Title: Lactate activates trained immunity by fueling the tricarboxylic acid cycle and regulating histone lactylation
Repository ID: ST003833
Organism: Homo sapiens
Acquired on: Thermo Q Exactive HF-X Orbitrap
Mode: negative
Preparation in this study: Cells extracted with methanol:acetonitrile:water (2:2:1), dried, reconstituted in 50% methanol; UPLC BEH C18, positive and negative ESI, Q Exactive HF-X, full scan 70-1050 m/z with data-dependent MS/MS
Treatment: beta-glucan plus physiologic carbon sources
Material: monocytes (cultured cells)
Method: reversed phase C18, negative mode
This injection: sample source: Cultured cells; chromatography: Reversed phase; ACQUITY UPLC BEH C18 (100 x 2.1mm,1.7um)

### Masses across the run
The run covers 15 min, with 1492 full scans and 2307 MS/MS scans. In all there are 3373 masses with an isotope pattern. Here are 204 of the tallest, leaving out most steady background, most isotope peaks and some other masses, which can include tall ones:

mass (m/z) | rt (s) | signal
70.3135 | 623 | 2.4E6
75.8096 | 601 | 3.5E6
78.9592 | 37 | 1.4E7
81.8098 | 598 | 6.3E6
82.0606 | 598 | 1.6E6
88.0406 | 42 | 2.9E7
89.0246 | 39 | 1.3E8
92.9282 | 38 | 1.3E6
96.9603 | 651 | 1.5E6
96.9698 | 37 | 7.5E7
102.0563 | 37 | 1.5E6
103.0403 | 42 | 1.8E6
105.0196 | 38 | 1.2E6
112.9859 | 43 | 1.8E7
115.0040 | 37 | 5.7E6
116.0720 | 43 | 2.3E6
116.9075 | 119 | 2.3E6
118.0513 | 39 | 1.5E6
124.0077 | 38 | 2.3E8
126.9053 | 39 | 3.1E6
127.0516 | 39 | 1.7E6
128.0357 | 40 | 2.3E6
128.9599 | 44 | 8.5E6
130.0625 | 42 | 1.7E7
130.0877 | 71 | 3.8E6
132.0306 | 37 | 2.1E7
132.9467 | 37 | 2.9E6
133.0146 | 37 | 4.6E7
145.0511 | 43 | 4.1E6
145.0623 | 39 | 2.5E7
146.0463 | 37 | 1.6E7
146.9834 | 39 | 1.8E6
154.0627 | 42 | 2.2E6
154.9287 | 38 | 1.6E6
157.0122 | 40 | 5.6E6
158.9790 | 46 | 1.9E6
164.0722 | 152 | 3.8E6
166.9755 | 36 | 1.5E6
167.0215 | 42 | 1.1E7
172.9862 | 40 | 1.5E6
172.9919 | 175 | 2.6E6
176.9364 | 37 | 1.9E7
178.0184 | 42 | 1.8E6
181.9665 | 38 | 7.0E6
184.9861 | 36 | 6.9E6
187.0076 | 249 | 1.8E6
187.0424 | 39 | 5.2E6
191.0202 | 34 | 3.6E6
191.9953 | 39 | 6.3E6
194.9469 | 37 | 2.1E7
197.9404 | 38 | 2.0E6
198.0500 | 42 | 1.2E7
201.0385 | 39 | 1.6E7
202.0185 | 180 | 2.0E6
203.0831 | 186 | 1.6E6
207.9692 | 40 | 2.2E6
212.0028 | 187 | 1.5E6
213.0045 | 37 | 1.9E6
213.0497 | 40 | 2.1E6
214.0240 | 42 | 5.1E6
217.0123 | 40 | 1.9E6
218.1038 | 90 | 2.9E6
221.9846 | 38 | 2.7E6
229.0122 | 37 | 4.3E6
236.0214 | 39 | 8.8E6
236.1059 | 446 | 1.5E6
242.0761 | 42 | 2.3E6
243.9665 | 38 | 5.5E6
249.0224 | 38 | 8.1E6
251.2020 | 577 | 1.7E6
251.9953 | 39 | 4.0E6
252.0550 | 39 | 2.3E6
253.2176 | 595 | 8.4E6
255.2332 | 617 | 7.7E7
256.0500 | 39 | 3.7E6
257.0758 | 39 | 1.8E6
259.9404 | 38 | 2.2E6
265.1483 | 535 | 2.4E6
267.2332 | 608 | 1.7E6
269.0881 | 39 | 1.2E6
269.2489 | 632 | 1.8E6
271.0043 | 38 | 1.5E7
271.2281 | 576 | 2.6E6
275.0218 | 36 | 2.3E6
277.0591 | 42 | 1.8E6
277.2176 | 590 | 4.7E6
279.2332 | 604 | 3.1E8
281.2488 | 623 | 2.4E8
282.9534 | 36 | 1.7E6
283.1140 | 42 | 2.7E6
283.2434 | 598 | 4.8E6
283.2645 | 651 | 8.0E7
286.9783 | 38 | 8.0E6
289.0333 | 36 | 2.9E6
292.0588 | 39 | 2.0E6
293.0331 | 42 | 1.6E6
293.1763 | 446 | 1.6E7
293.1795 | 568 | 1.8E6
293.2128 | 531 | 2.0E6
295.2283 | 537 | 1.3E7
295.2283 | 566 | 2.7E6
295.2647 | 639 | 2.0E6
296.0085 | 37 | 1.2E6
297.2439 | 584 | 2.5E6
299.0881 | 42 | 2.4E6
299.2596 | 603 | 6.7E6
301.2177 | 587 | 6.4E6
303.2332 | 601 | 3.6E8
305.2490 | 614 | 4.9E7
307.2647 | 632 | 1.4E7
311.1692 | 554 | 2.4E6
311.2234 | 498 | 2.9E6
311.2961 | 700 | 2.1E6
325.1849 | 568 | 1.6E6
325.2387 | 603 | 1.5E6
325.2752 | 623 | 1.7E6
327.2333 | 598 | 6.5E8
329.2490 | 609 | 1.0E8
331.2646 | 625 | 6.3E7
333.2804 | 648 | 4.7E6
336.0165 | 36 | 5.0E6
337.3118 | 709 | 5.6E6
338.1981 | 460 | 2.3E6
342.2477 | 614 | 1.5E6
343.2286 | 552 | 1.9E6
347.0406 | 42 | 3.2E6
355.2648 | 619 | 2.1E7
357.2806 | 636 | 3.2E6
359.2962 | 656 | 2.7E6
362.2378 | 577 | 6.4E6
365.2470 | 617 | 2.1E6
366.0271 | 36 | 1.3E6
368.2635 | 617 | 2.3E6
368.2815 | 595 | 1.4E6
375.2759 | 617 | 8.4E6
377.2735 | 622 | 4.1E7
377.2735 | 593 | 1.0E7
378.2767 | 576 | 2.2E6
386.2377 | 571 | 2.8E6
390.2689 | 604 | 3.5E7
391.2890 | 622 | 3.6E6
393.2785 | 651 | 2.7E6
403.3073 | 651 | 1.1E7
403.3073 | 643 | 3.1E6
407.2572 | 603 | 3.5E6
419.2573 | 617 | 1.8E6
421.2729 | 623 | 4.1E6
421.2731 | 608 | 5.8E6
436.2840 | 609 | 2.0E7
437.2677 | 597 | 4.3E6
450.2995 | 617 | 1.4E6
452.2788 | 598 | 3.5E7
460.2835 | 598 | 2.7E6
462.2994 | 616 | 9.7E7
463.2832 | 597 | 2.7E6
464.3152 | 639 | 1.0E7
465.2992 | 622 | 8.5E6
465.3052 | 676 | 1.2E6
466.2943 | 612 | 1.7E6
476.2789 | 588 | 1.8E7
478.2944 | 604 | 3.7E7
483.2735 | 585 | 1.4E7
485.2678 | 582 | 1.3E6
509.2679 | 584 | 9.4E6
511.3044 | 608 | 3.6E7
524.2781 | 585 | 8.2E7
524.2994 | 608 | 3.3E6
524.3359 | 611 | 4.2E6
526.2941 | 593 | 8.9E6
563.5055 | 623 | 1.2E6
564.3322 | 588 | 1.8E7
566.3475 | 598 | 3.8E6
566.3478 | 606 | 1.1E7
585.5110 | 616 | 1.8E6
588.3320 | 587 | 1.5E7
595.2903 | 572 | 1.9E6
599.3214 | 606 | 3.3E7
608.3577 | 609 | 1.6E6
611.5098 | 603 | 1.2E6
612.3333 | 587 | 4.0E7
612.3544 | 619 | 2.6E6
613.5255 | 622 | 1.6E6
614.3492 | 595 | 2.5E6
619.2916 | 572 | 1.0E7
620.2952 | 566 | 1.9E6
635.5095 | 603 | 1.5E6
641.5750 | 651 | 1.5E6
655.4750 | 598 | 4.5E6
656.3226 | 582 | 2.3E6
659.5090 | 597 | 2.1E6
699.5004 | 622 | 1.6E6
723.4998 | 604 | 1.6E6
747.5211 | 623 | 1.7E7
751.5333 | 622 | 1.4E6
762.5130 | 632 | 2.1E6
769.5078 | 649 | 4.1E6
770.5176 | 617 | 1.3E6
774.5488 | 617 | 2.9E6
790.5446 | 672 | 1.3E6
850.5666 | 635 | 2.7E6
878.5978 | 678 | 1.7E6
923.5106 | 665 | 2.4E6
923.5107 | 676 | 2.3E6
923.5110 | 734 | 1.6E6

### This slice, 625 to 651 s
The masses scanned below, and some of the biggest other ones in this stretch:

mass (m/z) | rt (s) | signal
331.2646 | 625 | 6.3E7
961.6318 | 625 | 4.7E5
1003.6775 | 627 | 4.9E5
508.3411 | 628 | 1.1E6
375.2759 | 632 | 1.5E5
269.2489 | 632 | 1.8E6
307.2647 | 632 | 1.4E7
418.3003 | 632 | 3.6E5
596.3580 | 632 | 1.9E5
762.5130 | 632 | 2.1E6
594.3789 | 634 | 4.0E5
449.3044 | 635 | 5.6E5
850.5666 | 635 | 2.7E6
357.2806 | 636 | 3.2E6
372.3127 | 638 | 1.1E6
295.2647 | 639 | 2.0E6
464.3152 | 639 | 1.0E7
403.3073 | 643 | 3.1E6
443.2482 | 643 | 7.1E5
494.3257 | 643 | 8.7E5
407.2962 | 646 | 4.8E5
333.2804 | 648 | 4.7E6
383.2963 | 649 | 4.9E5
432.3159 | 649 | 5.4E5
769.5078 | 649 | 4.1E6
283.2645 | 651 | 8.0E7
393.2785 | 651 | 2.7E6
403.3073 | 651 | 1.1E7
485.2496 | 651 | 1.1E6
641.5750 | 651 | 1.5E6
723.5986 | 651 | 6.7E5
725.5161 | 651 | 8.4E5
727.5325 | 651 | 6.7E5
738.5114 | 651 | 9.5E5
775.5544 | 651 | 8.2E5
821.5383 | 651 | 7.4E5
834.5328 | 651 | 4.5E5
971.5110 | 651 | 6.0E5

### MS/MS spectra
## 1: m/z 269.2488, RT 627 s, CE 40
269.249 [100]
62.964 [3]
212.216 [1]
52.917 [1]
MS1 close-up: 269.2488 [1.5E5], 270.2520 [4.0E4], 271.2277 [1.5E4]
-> Best ion formula, uncertain: C17H33O2-. May be an in-source fragment.

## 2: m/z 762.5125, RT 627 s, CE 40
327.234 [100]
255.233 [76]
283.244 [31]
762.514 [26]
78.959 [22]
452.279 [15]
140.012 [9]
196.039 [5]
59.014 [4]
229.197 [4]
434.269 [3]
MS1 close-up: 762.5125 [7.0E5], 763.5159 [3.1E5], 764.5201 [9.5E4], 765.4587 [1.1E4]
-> The fragments point to phosphatidylethanolamine: PE 16:0_22:6, C43H74NO8P, [M-H]-. Chain lengths come from the fragments; sn-positions and double-bond positions are open.
Assigned peaks:
762.514: C43H73NO8P- precursor
283.244: C21H31-
255.233: C16H31O2-
229.197: C17H25-
196.039: C5H11NO5P-
140.012: C2H7NO4P-
78.959: O3P-
59.014: C2H3O2-

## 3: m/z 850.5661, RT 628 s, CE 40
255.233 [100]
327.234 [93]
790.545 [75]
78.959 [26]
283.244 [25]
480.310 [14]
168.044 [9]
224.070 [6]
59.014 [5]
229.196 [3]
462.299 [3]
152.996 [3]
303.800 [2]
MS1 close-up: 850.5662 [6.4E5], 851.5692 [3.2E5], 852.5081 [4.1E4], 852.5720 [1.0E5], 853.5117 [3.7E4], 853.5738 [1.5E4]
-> Fragments are those of a phosphatidylcholine. Mass fits PC 16:0_22:6, C46H80NO8P, as [M+HCOO]-. Chain lengths come from the fragments; sn-positions and double-bond positions are open.
Assigned peaks:
790.545: C45H77NO8P- loss of C2H4O2
283.244: C21H31-
255.233: C16H31O2-
224.070: C7H15NO5P-
168.044: C4H11NO4P-
78.959: O3P-
59.014: C2H3O2-

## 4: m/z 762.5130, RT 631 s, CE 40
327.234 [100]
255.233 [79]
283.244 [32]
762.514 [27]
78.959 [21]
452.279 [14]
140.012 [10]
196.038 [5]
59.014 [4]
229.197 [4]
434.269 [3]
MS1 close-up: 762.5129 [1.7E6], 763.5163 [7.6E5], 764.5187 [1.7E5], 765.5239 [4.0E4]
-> PE 16:0_22:6, C43H74NO8P, [M-H]-; phosphatidylethanolamine by its class-specific fragments. Double-bond positions are not determined.
Assigned peaks:
762.514: C43H73NO8P- precursor
283.244: C21H31-
255.233: C16H31O2-
229.197: C17H25-
196.038: C5H11NO5P-
140.012: C2H7NO4P-
78.959: O3P-
59.014: C2H3O2-

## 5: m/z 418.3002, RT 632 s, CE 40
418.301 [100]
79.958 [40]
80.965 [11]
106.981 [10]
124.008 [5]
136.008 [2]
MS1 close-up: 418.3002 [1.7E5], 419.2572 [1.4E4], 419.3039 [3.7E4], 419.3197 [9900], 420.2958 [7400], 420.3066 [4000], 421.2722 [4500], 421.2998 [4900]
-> [M-H]- of C22H45NO4S; probably N-eicosanoyl-taurine, CCCCCCCCCCCCCCCCCCCC(=O)NCCS(=O)(=O)O or a near isomer. Confidence 0.75. Class: Fatty Acyls.
Assigned peaks:
418.301: C22H44NO4S- precursor
136.008: C3H6NO3S-
124.008: C2H6NO3S-
106.981: C2H3O3S-
80.965: HO3S-

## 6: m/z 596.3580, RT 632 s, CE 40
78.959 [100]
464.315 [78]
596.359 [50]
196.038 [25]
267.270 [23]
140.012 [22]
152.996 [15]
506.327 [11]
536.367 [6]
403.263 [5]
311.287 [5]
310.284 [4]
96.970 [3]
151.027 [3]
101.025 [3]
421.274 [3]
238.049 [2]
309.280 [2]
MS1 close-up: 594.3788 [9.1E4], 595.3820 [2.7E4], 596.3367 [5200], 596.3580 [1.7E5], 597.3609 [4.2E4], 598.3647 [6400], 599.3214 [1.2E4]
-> Best ion formula, uncertain: C28H55NO10P-. Confidence 0.80. Class: Glycerophospholipids.
Assigned peaks:
596.359: C28H55NO10P- precursor
506.327: C25H49NO7P- loss of C3H6O3
464.315: C23H47NO6P-
403.263: C21H40O5P-
267.270: C18H35O-
196.038: C5H11NO5P-
152.996: C3H6O5P-
140.012: C2H7NO4P-
78.959: O3P-

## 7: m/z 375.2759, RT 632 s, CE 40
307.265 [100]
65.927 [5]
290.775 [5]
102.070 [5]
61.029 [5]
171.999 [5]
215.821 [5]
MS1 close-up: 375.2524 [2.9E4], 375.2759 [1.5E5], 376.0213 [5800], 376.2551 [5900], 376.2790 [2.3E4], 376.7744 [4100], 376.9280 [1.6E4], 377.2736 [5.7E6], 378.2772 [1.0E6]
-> Best ion formula, uncertain: C20H39O6-.

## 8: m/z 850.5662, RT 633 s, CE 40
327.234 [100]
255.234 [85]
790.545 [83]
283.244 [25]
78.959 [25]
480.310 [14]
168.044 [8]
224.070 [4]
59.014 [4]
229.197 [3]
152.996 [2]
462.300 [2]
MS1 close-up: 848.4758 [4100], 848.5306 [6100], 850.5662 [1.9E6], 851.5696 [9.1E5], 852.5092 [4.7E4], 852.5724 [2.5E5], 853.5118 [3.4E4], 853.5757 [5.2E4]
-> PC 16:0_22:6, C46H80NO8P, [M+HCOO]-; phosphatidylcholine by its class-specific fragments. Double-bond positions are not determined.
Assigned peaks:
790.545: C45H77NO8P- loss of C2H4O2
283.244: C21H31-
255.234: C16H31O2-
224.070: C7H15NO5P-
168.044: C4H11NO4P-
78.959: O3P-

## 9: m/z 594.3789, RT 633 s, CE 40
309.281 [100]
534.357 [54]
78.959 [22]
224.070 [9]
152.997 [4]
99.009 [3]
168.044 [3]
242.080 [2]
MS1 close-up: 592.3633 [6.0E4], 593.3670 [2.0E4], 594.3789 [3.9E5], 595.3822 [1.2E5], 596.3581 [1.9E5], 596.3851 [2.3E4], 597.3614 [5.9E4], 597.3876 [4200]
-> Lipid: LPC 20:1 (C28H56NO7P, [M+HCOO]-).
Assigned peaks:
534.357: C27H53NO7P- loss of C2H4O2
309.281: C20H37O2-
224.070: C7H15NO5P-
78.959: O3P-

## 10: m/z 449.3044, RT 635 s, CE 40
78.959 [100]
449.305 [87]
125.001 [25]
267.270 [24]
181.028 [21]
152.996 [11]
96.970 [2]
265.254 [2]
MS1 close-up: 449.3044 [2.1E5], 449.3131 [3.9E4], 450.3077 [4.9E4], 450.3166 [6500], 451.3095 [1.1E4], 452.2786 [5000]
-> Composition C23H46O6P-; not identified further. Confidence 0.99.
Assigned peaks:
449.305: C23H46O6P- precursor
267.270: C18H35O-
181.028: C5H10O5P-
152.996: C3H6O5P-
125.001: C2H6O4P-
78.959: O3P-

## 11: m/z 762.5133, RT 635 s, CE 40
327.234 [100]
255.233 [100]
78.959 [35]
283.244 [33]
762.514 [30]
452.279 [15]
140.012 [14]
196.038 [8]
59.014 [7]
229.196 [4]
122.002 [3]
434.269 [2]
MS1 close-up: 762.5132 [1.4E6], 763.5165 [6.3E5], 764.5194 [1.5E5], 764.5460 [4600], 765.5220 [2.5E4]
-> Level 3: PE 16:0_22:6 | C43H74NO8P | [M-H]-. Chain lengths come from the fragments; sn-positions and double-bond positions are open.
Assigned peaks:
762.514: C43H73NO8P- precursor
283.244: C21H31-
255.233: C16H31O2-
229.196: C17H25-
196.038: C5H11NO5P-
140.012: C2H7NO4P-
78.959: O3P-
59.014: C2H3O2-

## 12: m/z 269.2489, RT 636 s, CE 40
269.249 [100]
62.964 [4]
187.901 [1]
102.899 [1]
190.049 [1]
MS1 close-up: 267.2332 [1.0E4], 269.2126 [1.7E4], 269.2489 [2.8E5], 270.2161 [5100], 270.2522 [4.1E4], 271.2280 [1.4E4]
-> Best ion formula, uncertain: C17H33O2-. May be an in-source fragment.

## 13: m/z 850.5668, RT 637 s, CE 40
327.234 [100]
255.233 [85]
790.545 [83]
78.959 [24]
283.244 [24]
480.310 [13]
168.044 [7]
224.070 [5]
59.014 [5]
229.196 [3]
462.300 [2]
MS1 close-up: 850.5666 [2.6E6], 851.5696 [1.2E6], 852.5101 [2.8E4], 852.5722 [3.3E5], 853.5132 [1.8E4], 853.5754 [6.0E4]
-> Fragments are those of a phosphatidylcholine. Mass fits PC 16:0_22:6, C46H80NO8P, as [M+HCOO]-. Chain lengths come from the fragments; sn-positions and double-bond positions are open.
Assigned peaks:
790.545: C45H77NO8P- loss of C2H4O2
283.244: C21H31-
255.233: C16H31O2-
224.070: C7H15NO5P-
168.044: C4H11NO4P-
78.959: O3P-
59.014: C2H3O2-

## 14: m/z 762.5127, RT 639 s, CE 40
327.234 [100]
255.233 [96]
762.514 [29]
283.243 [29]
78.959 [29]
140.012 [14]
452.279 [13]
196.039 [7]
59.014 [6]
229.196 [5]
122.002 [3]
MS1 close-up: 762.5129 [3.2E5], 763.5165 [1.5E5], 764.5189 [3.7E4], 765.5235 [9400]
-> The fragments point to phosphatidylethanolamine: PE 16:0_22:6, C43H74NO8P, [M-H]-. Double-bond positions are not determined.
Assigned peaks:
762.514: C43H73NO8P- precursor
283.243: C21H31-
255.233: C16H31O2-
229.196: C17H25-
196.039: C5H11NO5P-
140.012: C2H7NO4P-
78.959: O3P-
59.014: C2H3O2-

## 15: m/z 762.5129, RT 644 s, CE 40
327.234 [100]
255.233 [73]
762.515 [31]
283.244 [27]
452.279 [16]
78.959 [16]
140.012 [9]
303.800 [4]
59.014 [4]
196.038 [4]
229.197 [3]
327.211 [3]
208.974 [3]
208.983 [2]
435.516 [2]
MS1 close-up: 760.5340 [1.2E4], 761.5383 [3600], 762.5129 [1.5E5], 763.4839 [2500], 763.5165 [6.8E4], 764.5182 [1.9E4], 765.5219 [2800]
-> Fragments are those of a phosphatidylethanolamine. Mass fits PE 16:0_22:6, C43H74NO8P, as [M-H]-. Chain lengths come from the fragments; sn-positions and double-bond positions are open.
Assigned peaks:
762.515: C43H73NO8P- precursor
283.244: C21H31-
255.233: C16H31O2-
140.012: C2H7NO4P-
78.959: O3P-

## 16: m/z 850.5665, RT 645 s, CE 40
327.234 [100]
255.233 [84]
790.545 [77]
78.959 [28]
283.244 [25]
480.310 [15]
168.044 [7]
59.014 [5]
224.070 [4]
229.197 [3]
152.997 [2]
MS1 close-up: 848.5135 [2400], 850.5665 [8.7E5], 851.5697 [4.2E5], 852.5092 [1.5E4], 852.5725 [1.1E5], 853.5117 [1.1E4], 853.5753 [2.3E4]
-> PC 16:0_22:6, C46H80NO8P, [M+HCOO]-; phosphatidylcholine by its class-specific fragments. Chain lengths come from the fragments; sn-positions and double-bond positions are open.
Assigned peaks:
790.545: C45H77NO8P- loss of C2H4O2
283.244: C21H31-
255.233: C16H31O2-
224.070: C7H15NO5P-
168.044: C4H11NO4P-
78.959: O3P-
59.014: C2H3O2-

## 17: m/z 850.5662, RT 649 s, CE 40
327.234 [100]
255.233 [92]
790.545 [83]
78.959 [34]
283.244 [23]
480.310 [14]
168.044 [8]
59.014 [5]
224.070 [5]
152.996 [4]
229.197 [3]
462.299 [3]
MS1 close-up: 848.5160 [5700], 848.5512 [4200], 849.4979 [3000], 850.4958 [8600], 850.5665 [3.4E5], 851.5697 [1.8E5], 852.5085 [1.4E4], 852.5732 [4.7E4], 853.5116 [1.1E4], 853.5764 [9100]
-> Fragments are those of a phosphatidylcholine. Mass fits PC 16:0_22:6, C46H80NO8P, as [M+HCOO]-. Chain lengths come from the fragments; sn-positions and double-bond positions are open.
Assigned peaks:
790.545: C45H77NO8P- loss of C2H4O2
283.244: C21H31-
255.233: C16H31O2-
224.070: C7H15NO5P-
168.044: C4H11NO4P-
152.996: C3H6O5P-
78.959: O3P-
59.014: C2H3O2-

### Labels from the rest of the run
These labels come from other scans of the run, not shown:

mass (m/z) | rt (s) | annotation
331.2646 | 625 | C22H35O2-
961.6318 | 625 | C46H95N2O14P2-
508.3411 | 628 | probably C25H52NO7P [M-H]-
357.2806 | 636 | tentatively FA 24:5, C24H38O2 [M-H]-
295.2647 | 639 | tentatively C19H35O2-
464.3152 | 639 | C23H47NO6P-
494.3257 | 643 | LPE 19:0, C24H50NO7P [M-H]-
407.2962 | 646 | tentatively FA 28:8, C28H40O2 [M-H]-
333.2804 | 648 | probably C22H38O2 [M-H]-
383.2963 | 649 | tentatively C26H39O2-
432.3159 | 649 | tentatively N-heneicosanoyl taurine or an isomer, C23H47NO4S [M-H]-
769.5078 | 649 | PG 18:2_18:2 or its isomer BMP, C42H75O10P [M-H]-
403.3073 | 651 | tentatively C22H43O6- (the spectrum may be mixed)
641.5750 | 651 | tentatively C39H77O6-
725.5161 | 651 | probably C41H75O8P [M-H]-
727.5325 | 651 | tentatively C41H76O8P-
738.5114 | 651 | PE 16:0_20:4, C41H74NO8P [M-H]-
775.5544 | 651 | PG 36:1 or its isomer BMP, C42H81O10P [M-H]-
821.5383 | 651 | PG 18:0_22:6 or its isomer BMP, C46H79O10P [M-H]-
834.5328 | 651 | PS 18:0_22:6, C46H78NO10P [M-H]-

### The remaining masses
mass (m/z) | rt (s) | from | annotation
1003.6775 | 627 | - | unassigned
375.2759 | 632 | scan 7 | tentatively C20H39O6-
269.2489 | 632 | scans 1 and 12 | tentatively C17H33O2-
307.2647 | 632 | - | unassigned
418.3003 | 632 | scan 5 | likely N-eicosanoyl-taurine or an isomer, C22H45NO4S [M-H]-
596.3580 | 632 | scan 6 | tentatively C28H55NO10P-
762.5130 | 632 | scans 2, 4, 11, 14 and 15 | PE 16:0_22:6, C43H74NO8P [M-H]-
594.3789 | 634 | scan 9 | LPC 20:1, C28H56NO7P [M+HCOO]-
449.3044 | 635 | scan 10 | C23H46O6P-
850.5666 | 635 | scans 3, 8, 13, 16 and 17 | PC 16:0_22:6, C46H80NO8P [M+HCOO]-
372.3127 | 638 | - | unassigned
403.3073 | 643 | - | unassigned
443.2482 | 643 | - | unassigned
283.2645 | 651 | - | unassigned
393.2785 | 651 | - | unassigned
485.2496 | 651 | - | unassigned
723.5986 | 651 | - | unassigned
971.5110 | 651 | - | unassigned